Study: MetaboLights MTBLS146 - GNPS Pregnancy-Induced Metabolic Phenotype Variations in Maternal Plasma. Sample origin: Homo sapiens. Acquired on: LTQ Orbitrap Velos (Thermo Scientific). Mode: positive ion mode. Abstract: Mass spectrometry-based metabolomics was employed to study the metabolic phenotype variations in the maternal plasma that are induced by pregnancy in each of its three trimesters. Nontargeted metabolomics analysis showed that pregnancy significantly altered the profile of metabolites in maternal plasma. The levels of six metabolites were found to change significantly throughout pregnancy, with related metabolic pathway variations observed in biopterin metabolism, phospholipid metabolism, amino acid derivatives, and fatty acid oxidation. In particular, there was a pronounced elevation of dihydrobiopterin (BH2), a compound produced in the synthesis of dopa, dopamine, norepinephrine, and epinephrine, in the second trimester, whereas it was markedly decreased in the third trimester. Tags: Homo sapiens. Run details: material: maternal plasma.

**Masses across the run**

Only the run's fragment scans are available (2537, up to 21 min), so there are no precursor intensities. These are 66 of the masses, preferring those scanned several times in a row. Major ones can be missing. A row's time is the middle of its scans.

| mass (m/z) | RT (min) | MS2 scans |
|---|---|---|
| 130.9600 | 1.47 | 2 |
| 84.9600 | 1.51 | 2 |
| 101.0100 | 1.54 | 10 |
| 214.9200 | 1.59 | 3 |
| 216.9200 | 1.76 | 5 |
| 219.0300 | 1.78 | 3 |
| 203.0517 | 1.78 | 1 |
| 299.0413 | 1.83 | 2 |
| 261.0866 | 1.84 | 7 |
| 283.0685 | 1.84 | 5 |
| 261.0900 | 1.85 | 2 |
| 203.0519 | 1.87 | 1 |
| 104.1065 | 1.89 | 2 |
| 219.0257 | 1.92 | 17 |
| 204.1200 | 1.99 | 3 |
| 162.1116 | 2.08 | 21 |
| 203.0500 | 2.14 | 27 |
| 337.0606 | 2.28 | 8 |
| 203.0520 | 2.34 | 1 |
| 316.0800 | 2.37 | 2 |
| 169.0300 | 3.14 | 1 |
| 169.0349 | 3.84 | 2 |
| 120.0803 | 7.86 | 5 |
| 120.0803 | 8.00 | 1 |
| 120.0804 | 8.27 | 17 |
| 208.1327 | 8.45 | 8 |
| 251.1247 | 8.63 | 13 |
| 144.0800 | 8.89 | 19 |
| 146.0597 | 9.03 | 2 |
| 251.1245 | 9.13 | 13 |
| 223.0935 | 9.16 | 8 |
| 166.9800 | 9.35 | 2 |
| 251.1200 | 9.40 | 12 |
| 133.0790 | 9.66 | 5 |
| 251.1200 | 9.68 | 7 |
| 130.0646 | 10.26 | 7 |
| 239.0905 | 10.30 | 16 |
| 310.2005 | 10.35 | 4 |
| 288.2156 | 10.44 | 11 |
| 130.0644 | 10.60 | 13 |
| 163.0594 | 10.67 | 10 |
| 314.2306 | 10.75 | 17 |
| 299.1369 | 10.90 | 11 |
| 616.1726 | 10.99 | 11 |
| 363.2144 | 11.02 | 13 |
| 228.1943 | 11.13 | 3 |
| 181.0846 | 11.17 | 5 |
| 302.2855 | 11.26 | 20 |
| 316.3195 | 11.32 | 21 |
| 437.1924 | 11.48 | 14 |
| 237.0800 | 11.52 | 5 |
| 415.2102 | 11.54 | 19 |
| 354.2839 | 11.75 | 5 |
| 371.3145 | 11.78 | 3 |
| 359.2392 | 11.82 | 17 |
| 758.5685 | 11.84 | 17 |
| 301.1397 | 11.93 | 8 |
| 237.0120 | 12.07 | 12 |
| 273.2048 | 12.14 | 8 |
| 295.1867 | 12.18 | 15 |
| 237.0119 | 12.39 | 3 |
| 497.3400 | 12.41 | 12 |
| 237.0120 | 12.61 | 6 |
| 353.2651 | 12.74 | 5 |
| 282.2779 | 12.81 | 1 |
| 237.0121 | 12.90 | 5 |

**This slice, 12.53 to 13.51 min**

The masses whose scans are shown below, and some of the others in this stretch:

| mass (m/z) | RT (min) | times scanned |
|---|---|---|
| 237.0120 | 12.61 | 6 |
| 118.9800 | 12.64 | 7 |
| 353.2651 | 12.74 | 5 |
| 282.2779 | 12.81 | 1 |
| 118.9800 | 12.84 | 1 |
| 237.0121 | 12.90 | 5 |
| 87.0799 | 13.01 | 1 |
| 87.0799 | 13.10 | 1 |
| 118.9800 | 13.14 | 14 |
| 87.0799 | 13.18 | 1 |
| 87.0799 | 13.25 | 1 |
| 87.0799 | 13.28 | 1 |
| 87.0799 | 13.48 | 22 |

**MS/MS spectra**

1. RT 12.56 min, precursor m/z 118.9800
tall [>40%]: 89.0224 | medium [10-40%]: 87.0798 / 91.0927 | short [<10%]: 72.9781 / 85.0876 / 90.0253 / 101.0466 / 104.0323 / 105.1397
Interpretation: Reads as inorganic or metal-containing ion. A better scan would help confirm this. Confidence 0.78.

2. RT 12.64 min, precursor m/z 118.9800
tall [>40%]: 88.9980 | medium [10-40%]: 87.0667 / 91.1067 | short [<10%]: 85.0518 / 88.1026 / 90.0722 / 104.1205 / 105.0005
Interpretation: Reads as inorganic or metal-containing ion. A better scan would help confirm this. Confidence 0.78.

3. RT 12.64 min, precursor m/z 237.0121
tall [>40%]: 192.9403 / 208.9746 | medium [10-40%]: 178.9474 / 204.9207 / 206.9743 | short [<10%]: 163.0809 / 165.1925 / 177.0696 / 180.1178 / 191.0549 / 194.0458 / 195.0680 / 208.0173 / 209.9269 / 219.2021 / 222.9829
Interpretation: Reads as inorganic or metal-containing ion. A better scan would help confirm this. Confidence 0.71.

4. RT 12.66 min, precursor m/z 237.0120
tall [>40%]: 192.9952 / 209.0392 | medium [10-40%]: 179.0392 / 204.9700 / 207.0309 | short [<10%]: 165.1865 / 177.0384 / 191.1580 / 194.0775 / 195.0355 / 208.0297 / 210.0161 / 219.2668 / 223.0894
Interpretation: Reads as inorganic or metal-containing ion. A better scan would help confirm this. Confidence 0.78.

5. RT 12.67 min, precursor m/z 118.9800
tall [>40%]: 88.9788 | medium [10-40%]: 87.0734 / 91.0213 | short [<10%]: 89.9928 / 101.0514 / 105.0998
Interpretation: Reads as inorganic or metal-containing ion. Confidence 0.80.

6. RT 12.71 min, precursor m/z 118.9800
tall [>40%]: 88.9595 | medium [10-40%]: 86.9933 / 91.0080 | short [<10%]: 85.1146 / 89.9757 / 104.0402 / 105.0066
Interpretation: Reads as inorganic or metal-containing ion. A better scan would help confirm this. Confidence 0.78.

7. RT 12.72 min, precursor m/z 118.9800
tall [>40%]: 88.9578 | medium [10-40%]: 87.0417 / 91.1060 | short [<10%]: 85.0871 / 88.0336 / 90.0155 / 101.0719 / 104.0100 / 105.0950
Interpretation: Reads as inorganic or metal-containing ion. A better scan would help confirm this. Confidence 0.78.

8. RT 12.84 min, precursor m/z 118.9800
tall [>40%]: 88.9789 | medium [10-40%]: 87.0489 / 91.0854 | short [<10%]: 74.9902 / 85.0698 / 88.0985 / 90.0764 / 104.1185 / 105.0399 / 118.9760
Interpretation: Reads as inorganic or metal-containing ion. A better scan would help confirm this. Confidence 0.78.

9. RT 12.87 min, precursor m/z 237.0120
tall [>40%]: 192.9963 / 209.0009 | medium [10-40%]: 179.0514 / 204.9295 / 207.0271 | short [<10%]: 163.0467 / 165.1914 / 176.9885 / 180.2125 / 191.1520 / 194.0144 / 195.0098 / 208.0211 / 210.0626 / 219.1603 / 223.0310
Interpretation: Reads as inorganic or metal-containing ion. A better scan would help confirm this. Confidence 0.78.

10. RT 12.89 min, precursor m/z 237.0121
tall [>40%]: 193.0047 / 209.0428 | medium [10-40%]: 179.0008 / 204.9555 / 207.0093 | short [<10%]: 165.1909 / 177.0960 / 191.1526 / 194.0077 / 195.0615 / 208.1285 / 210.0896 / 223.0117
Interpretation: Reads as inorganic or metal-containing ion. A better scan would help confirm this. Confidence 0.78.

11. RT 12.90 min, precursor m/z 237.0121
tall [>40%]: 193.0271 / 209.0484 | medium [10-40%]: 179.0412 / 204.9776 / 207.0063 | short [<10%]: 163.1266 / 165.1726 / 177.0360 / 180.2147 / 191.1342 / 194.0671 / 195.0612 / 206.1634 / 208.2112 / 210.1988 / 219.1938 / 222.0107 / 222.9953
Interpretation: Reads as inorganic or metal-containing ion. A better scan would help confirm this. Confidence 0.68.

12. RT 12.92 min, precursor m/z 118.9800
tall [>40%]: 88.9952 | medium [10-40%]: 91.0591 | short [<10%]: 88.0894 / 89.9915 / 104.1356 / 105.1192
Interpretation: Reads as inorganic or metal-containing ion. A better scan would help confirm this. Confidence 0.78.

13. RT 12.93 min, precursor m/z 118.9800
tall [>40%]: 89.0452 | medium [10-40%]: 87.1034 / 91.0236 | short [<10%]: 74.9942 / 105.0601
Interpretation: Reads as inorganic or metal-containing ion. A better scan would help confirm this. Confidence 0.78.

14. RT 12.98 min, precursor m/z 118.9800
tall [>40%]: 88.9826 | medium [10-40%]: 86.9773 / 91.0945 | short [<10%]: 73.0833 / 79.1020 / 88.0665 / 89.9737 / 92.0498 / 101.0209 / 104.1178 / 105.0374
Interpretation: Reads as inorganic or metal-containing ion. A better scan would help confirm this. Confidence 0.78.

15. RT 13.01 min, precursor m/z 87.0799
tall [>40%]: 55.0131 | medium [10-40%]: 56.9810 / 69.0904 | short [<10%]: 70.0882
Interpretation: Tentative composition C5H11O+. A better scan would help confirm this. Much of the strong signal is not assigned to this ion.

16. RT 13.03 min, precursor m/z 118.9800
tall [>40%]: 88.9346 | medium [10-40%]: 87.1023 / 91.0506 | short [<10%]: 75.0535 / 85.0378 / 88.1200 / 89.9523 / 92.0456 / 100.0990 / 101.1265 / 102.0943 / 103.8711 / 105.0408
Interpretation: Reads as inorganic or metal-containing ion. A better scan would help confirm this. Confidence 0.78.

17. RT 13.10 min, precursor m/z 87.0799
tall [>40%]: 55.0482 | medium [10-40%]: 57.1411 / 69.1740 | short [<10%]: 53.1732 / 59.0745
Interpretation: Tentative composition C5H11O+. A better scan would help confirm this. Much of the strong signal is not assigned to this ion.

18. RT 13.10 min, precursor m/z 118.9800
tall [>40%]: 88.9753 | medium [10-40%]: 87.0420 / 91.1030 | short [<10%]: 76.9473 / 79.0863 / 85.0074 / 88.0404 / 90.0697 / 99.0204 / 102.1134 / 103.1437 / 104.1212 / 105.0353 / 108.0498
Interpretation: Reads as inorganic or metal-containing ion. A better scan would help confirm this. Confidence 0.78.

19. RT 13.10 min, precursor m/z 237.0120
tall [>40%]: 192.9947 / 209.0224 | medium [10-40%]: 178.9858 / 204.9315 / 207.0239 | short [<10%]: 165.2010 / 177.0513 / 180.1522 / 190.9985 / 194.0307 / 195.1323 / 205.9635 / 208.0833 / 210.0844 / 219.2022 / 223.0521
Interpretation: Reads as inorganic or metal-containing ion. A better scan would help confirm this. Confidence 0.78.

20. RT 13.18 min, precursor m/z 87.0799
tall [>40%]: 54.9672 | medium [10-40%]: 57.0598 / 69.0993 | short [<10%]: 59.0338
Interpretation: The ion is C5H11O+. A better scan would help confirm this. Much of the strong signal is not assigned to this ion.

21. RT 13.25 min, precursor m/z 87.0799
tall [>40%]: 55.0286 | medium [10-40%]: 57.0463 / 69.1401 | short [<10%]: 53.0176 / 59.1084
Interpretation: Tentative composition C5H11O+. A better scan would help confirm this. Much of the strong signal is not assigned to this ion.

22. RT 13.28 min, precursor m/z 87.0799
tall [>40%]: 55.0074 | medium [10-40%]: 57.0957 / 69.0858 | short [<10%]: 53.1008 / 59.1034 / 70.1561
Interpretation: The ion is C5H11O+. A better scan would help confirm this. Much of the strong signal is not assigned to this ion.

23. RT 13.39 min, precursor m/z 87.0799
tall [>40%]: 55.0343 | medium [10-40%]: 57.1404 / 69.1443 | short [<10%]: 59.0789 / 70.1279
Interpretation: Tentative composition C5H11O+. A better scan would help confirm this. Much of the strong signal is not assigned to this ion.

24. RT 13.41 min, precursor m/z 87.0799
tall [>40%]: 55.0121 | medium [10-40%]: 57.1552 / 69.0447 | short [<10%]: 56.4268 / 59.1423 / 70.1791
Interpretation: Tentative composition C5H11O+. A better scan would help confirm this. Much of the strong signal is not assigned to this ion.

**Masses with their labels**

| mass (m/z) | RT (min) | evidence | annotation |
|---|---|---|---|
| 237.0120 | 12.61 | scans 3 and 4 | probably an inorganic or metal-containing ion |
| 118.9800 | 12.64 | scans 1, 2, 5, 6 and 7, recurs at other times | probably an inorganic or metal-containing ion (perhaps background, or a peak's tail) |
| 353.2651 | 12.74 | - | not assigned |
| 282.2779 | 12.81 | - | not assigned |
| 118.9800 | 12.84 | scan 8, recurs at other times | probably an inorganic or metal-containing ion (perhaps background, or a peak's tail) |
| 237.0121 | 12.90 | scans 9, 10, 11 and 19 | probably an inorganic or metal-containing ion |
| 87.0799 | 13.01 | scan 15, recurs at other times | tentatively C5H11O+ (the spectrum may be mixed) (perhaps background, or a peak's tail) |
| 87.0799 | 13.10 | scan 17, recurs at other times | tentatively C5H11O+ (the spectrum may be mixed) (perhaps background, or a peak's tail) |
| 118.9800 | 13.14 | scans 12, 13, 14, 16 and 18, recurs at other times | probably an inorganic or metal-containing ion (perhaps background, or a peak's tail) |
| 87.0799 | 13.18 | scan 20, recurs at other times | probably C5H11O+ (the spectrum may be mixed) (perhaps background, or a peak's tail) |
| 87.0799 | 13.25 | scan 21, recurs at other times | tentatively C5H11O+ (the spectrum may be mixed) (perhaps background, or a peak's tail) |
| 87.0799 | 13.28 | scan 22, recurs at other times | probably C5H11O+ (the spectrum may be mixed) (perhaps background, or a peak's tail) |
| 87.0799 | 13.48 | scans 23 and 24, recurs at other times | tentatively C5H11O+ (the spectrum may be mixed) (perhaps background, or a peak's tail) |